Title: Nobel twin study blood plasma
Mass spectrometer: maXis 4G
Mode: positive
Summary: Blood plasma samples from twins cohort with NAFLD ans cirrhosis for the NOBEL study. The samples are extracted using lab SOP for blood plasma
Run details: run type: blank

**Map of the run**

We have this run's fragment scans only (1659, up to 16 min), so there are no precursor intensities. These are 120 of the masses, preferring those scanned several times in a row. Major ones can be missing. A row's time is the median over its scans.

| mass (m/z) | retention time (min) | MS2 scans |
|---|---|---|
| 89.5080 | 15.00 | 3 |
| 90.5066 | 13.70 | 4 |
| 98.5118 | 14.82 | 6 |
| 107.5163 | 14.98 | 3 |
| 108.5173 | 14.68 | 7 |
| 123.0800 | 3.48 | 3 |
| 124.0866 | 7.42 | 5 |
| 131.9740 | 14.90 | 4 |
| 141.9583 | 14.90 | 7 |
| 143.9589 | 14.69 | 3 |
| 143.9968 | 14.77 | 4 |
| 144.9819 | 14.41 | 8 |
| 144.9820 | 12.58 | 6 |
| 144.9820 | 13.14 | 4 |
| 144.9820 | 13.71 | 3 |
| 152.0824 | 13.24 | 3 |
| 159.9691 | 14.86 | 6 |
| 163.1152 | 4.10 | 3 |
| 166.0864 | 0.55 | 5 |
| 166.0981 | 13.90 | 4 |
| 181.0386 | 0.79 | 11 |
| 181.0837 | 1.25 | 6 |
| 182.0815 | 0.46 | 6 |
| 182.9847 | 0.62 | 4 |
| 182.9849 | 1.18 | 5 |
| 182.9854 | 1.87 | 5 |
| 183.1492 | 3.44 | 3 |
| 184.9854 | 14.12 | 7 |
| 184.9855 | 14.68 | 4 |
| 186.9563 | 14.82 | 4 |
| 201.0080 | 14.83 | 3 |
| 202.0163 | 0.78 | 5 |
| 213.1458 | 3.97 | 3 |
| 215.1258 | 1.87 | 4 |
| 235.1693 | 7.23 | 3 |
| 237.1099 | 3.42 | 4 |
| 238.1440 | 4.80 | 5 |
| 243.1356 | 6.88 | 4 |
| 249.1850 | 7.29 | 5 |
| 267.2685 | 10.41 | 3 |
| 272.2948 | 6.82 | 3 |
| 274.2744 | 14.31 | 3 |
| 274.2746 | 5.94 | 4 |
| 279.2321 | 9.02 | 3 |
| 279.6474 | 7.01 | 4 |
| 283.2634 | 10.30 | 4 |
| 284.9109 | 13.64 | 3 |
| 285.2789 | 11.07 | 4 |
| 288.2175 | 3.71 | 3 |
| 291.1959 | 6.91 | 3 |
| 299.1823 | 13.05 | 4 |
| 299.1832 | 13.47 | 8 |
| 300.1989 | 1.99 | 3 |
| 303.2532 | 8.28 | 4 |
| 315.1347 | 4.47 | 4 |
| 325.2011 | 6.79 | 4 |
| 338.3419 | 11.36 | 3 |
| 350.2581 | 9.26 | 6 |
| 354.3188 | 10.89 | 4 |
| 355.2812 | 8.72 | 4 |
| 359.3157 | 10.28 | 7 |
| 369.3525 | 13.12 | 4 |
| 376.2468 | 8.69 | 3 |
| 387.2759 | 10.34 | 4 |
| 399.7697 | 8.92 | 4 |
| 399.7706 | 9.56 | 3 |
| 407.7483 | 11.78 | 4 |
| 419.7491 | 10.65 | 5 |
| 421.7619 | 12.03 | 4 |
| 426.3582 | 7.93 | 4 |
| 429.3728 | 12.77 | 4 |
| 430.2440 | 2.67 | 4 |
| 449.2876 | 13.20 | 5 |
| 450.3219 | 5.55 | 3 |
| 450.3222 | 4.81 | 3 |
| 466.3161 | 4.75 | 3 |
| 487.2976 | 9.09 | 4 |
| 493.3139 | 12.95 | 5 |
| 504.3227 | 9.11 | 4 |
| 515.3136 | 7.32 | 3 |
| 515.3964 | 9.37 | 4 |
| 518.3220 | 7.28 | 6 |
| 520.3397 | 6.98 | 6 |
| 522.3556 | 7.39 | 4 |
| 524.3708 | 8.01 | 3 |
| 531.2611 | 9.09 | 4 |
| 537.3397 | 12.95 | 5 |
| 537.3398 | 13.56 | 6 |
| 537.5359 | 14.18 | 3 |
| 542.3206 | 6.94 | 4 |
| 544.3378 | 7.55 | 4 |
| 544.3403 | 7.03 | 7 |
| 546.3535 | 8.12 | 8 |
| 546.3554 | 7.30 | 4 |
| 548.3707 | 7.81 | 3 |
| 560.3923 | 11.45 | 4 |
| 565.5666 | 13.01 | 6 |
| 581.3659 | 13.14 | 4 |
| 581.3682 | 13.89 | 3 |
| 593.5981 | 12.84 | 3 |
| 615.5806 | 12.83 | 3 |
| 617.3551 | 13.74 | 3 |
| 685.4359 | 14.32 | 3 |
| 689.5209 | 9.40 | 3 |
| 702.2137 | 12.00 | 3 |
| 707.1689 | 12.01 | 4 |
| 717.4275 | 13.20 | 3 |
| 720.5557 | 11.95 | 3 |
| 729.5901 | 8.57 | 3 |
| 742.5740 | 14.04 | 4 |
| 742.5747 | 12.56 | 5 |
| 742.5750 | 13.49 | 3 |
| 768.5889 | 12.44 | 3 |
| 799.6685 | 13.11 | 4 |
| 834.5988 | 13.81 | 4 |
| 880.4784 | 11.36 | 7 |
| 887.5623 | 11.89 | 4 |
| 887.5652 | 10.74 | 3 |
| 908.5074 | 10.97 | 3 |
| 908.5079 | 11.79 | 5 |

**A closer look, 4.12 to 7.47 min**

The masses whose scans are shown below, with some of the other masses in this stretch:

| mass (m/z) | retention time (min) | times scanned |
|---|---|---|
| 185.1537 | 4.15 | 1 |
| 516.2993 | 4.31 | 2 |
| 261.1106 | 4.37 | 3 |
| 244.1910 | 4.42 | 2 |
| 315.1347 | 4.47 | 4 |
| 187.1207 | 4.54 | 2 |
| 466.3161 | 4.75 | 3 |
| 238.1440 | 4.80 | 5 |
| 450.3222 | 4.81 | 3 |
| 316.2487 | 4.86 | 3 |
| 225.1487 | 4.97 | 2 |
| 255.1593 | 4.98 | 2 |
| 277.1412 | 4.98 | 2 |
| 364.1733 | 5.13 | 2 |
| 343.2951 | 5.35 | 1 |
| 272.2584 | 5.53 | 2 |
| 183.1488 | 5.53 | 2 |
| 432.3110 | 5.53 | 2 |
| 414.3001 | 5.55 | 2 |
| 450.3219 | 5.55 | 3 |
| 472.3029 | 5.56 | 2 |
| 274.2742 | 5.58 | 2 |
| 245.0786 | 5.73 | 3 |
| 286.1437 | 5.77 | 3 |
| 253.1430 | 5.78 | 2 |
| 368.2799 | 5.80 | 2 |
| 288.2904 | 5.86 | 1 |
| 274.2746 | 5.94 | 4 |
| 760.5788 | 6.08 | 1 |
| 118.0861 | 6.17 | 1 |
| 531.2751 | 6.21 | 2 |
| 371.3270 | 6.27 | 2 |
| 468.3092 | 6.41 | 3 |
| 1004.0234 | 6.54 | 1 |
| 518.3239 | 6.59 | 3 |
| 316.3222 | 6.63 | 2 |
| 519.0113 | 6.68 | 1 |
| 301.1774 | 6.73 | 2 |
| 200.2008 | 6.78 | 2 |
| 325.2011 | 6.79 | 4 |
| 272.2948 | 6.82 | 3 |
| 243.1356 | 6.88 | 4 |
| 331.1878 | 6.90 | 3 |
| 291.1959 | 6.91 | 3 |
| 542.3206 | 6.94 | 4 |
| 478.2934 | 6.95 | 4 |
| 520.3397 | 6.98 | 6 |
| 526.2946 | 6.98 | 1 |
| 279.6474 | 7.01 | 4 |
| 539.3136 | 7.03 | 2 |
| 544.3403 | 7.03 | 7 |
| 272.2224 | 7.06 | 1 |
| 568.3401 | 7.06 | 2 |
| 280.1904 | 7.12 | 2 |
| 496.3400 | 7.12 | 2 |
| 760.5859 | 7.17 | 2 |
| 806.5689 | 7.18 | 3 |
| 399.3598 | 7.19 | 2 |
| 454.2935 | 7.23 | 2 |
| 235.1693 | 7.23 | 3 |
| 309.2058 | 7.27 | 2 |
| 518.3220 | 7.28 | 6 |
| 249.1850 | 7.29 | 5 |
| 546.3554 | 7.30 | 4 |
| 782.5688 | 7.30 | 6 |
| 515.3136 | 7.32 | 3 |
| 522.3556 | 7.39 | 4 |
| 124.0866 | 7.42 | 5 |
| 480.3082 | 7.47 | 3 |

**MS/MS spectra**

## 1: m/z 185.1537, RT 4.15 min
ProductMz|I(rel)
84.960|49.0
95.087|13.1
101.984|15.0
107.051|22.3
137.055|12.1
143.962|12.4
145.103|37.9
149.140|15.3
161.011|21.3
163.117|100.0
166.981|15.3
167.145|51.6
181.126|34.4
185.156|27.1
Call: C11H21O2+; most likely C11H20O2 as [M+H]+. No structure assigned. Some main peaks are unassigned, so the spectrum may be mixed.

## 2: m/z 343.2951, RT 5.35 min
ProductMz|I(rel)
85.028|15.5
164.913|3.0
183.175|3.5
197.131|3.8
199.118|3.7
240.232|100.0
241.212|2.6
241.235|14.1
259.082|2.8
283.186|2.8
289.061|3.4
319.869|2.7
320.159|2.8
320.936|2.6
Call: Composition C19H39N2O3+; not identified further. This scan alone may not settle the call.
Peak formulas, by exact mass:
  240.232 C15H30NO+
  85.028 C4H5O2+

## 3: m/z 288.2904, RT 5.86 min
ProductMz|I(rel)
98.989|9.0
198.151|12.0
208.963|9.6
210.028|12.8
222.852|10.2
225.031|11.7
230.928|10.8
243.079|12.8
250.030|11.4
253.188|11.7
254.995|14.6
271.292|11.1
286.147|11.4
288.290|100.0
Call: Best ion formula, uncertain: C17H38NO2+. This scan alone may not settle the call. Some main peaks are unassigned, so the spectrum may be mixed.

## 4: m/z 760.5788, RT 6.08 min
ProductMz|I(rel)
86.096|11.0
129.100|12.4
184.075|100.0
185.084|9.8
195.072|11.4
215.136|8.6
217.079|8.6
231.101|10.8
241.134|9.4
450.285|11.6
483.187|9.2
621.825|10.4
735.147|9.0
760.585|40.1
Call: By mass alone: 86.096 C5H12N+. No confident formula. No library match.

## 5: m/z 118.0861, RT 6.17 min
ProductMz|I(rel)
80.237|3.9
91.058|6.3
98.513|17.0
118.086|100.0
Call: Best ion formula, uncertain: C5H12NO2+. This scan alone may not settle the call.

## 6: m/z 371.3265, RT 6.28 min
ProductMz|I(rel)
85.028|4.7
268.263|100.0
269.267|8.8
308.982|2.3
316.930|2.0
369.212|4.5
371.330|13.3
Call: Best ion formula, uncertain: C21H43N2O3+. This scan alone may not settle the call.
Peak formulas, by exact mass:
  371.330 C21H43N2O3+ precursor
  268.263 C17H34NO+
  85.028 C4H5O2+

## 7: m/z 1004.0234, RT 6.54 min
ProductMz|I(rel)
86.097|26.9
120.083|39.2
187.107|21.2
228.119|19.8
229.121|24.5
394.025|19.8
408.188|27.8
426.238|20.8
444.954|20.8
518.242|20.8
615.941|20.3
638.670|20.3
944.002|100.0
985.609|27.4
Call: Precursor loses C2H4O2 to 944.002. No confident formula. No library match.

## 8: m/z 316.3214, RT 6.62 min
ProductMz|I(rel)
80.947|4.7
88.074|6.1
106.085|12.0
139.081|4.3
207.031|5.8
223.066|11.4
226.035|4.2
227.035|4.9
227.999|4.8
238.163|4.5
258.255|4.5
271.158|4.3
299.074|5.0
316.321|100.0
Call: Best ion formula, uncertain: C19H42NO2+.

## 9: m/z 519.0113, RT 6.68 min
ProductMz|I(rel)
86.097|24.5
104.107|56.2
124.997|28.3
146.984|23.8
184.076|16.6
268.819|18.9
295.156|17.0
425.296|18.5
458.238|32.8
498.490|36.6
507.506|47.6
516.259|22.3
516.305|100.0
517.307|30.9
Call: By mass alone: 104.107 C5H14NO+, 86.097 C5H12N+. Possible markers: 104.107 (choline). No confident formula. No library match.

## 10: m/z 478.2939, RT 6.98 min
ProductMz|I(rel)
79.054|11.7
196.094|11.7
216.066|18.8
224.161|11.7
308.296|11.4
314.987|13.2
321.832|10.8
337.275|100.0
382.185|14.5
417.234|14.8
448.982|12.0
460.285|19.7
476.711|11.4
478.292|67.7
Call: Fragments are those of a lysophosphatidylethanolamine. Mass fits LPE 18:2, C23H44NO7P, as [M+H]+.
Peak formulas, by exact mass:
  478.292 C23H45NO7P+ precursor
  308.296 C20H38NO+
  216.066 C12H10NO3+
  79.054 C6H7+

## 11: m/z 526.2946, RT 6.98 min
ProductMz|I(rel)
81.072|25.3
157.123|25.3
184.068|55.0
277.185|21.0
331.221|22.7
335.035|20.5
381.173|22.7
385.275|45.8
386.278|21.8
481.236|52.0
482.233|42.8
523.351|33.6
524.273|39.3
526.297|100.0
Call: The ion is best explained as C27H45NO7P+.
Peak formulas, by exact mass:
  526.297 C27H45NO7P+ precursor
  385.275 C25H37O3+
  157.123 C9H17O2+

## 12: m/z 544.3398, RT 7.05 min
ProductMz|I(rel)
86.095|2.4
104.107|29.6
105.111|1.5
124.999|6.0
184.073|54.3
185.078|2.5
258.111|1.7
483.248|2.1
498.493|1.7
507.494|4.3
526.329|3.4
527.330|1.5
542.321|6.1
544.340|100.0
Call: Fragments are those of a lysophosphatidylcholine. Mass fits LPC 20:4, C28H50NO7P, as [M+H]+.
Peak formulas, by exact mass:
  544.340 C28H51NO7P+ precursor
  526.329 C28H49NO6P+ (loss of H2O)
  184.073 C5H15NO4P+
  124.999 C2H6O4P+
  104.107 C5H14NO+

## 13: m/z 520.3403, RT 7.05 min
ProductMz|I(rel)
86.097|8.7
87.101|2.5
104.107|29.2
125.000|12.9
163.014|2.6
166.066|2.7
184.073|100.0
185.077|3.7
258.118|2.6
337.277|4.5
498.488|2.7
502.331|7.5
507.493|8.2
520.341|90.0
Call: [M+H]+ of LPC 18:2, C26H50NO7P (rule-based lipid annotation).
Peak formulas, by exact mass:
  520.341 C26H51NO7P+ precursor
  184.073 C5H15NO4P+
  125.000 C2H6O4P+
  104.107 C5H14NO+
  86.097 C5H12N+

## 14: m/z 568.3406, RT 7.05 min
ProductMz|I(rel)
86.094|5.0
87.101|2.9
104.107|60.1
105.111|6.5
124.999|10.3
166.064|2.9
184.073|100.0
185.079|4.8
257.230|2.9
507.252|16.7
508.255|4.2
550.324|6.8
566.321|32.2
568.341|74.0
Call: Level 3: LPC 22:6 | C30H50NO7P | [M+H]+.
Peak formulas, by exact mass:
  568.341 C30H51NO7P+ precursor
  184.073 C5H15NO4P+
  124.999 C2H6O4P+
  104.107 C5H14NO+

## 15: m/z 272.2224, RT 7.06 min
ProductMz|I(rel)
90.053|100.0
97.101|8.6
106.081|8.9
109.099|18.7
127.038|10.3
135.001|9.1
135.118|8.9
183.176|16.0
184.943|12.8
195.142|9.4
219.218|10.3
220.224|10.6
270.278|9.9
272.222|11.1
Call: Composition C15H30NO3+; not identified further. Some main peaks are unassigned, so the spectrum may be mixed.

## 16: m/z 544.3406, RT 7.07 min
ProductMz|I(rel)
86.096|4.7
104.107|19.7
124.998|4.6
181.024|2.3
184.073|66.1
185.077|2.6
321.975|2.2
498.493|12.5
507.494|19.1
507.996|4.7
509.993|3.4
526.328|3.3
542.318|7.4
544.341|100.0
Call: Fragments are those of a lysophosphatidylcholine. Mass fits LPC 20:4, C28H50NO7P, as [M+H]+.
Peak formulas, by exact mass:
  544.341 C28H51NO7P+ precursor
  526.328 C28H49NO6P+ (loss of H2O)
  184.073 C5H15NO4P+
  104.107 C5H14NO+
  86.096 C5H12N+

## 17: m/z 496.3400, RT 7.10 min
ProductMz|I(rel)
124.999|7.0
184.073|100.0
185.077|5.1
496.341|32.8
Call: Composition C24H51NO7P+; not identified further. Class: Glycerophospholipids.
Peak formulas, by exact mass:
  496.341 C24H51NO7P+ precursor
  184.073 C5H15NO4P+
  124.999 C2H6O4P+

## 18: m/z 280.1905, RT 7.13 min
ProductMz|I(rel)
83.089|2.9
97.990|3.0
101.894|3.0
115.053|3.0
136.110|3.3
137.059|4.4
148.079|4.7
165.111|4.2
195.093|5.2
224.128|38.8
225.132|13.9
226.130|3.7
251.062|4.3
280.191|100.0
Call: C16H26NO3+; most likely C16H25NO3 as [M+H]+. No structure assigned.
Peak formulas, by exact mass:
  280.191 C16H26NO3+ precursor
  224.128 C12H18NO3+ (loss of C4H8)
  137.059 C8H9O2+
Chance of each structure for C16H25NO3 [M+H]+:
  Axomadol, COc1cccc(C2(O)CC(O)CCC2CN(C)C)c1 14%
  something else 86%

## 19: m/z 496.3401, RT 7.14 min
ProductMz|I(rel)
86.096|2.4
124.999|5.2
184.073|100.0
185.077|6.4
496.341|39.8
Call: Composition C24H51NO7P+; not identified further.
Peak formulas, by exact mass:
  496.341 C24H51NO7P+ precursor
  184.073 C5H15NO4P+
  124.999 C2H6O4P+

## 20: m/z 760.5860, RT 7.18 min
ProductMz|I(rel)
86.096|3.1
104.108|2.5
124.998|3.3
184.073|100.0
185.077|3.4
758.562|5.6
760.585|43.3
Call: [M+H]+ of PC 34:1, C42H82NO8P (rule-based lipid annotation).
Peak formulas, by exact mass:
  760.585 C42H83NO8P+ precursor
  184.073 C5H15NO4P+

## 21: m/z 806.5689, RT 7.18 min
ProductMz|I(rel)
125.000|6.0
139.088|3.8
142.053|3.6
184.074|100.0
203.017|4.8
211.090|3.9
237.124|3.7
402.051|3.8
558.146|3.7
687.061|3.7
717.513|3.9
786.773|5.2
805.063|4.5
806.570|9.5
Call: [M+H]+ of PC 38:6, C46H80NO8P (rule-based lipid annotation). Only the total of carbons and double bonds is known.
Peak formulas, by exact mass:
  806.570 C46H81NO8P+ precursor
  125.000 C2H6O4P+

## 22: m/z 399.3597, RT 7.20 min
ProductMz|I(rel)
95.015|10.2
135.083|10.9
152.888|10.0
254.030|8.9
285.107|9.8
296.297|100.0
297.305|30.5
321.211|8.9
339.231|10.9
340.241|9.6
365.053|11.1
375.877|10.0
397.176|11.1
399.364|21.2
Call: Best ion formula, uncertain: C23H47N2O3+. This scan alone may not settle the call.

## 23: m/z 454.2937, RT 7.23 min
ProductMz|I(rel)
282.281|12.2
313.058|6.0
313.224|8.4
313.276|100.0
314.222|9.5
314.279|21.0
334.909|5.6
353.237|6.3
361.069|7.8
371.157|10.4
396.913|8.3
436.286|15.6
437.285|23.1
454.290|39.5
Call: LPE 16:0, C21H44NO7P, [M+H]+; lysophosphatidylethanolamine by its class-specific fragments.

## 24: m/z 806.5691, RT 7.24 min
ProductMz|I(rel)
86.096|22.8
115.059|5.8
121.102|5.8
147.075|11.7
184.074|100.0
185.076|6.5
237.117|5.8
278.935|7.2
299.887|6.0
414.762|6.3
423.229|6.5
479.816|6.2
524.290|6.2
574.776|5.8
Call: Composition C46H81NO8P+; not identified further.
Peak formulas, by exact mass:
  423.229 C23H36O5P+
  184.074 C5H15NO4P+
  86.096 C5H12N+

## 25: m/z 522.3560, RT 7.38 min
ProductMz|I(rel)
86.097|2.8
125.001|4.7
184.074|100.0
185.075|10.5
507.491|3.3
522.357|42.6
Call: Composition C26H53NO7P+; not identified further. Class: Glycerophospholipids.
Peak formulas, by exact mass:
  522.357 C26H53NO7P+ precursor
  184.074 C5H15NO4P+

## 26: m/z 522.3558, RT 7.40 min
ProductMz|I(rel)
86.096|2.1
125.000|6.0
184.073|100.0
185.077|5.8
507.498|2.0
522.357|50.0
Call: Composition C26H53NO7P+; not identified further.
Peak formulas, by exact mass:
  522.357 C26H53NO7P+ precursor
  184.073 C5H15NO4P+
  125.000 C2H6O4P+

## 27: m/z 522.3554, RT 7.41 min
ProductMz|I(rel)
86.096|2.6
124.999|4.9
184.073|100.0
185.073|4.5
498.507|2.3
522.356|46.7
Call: Composition C26H53NO7P+; not identified further.
Peak formulas, by exact mass:
  522.356 C26H53NO7P+ precursor
  184.073 C5H15NO4P+
  124.999 C2H6O4P+

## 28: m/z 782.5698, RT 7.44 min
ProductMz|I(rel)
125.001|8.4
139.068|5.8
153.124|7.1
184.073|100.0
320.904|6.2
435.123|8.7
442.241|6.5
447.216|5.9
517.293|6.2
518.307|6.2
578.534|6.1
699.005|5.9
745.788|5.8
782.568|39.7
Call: C44H81NO8P+; most likely C44H80NO8P as [M+H]+. No structure assigned.
Peak formulas, by exact mass:
  782.568 C44H81NO8P+ precursor
  517.293 C26H46O8P+
  184.073 C5H15NO4P+

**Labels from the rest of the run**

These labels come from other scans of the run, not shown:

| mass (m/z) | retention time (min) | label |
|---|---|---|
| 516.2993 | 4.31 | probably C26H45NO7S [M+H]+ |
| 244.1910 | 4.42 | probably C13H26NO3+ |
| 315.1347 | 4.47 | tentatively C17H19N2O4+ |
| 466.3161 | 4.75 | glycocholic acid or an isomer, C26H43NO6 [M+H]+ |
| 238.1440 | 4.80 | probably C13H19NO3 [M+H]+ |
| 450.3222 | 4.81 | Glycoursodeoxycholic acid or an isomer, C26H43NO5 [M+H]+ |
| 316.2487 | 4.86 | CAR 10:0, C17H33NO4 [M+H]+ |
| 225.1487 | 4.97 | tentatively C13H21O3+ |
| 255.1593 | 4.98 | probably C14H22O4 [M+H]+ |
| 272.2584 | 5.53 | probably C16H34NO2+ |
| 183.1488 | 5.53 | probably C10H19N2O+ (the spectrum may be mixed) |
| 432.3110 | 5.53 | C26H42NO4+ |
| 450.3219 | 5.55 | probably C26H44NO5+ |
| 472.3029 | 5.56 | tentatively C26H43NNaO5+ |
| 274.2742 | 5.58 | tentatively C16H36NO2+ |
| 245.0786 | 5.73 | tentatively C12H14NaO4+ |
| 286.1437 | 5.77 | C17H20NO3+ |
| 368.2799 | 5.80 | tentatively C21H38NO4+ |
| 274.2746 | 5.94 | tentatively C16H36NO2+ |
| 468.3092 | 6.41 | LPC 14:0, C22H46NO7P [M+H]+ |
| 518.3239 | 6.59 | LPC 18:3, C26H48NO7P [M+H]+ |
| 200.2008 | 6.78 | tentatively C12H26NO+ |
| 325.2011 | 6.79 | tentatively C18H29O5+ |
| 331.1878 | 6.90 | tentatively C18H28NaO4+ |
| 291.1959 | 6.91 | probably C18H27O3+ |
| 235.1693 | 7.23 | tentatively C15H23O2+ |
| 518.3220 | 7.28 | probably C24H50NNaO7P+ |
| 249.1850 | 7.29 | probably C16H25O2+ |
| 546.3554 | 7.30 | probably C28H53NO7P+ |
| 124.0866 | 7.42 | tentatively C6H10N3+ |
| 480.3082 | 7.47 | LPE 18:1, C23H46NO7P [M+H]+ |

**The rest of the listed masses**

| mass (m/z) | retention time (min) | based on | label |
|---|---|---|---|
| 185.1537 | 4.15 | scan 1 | probably C11H20O2 [M+H]+ (the spectrum may be mixed) |
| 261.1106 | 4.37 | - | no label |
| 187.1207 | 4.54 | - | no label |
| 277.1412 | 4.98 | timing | probably [M+Na]+ of the molecule that gives 255.1593 (C14H22O4) |
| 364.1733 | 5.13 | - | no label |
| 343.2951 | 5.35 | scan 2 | probably C19H39N2O3+ |
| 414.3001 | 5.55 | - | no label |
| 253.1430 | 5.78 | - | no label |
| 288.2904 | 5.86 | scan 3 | tentatively C17H38NO2+ (the spectrum may be mixed) |
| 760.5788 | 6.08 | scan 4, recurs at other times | no label (perhaps background, or a peak's tail) |
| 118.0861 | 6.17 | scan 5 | tentatively C5H12NO2+ |
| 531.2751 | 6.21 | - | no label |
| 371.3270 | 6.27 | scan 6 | tentatively C21H43N2O3+ |
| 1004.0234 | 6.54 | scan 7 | no label |
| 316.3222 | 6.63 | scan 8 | tentatively C19H42NO2+ |
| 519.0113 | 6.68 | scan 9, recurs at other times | no label (perhaps background, or a peak's tail) |
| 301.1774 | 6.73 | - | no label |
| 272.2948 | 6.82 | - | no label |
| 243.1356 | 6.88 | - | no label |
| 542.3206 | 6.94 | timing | probably [M+Na]+ of the molecule that gives 520.3397 (LPC 18:2) |
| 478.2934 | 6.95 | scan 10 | LPE 18:2, C23H44NO7P [M+H]+ |
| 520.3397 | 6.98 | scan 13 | LPC 18:2, C26H50NO7P [M+H]+ |
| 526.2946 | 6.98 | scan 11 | C27H45NO7P+ |
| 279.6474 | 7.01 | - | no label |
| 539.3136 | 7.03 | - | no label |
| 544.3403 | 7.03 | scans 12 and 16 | LPC 20:4, C28H50NO7P [M+H]+ |
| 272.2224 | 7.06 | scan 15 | probably C15H30NO3+ (the spectrum may be mixed) |
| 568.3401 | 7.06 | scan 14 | LPC 22:6, C30H50NO7P [M+H]+ |
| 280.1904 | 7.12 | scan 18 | probably C16H25NO3 [M+H]+ |
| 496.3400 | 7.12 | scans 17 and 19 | C24H51NO7P+ |
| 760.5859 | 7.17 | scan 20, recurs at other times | PC 34:1, C42H82NO8P [M+H]+ (perhaps background, or a peak's tail) |
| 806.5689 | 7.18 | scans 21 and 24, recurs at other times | PC 38:6, C46H80NO8P [M+H]+ (perhaps background, or a peak's tail) |
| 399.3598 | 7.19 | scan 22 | tentatively C23H47N2O3+ |
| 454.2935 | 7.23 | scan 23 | LPE 16:0, C21H44NO7P [M+H]+ |
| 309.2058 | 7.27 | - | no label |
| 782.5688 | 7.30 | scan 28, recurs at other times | probably C44H80NO8P [M+H]+ (perhaps background, or a peak's tail) |
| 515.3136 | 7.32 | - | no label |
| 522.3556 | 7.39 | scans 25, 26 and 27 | C26H53NO7P+ |

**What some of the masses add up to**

- At 4.98 min, 2 masses probably come from one molecule, C14H22O4: 255.1593 [M+H]+ and 277.1412 [M+Na]+.
- At 6.98 min, 2 masses probably come from one molecule, LPC 18:2 (C26H50NO7P): 520.3397 [M+H]+ and 542.3206 [M+Na]+.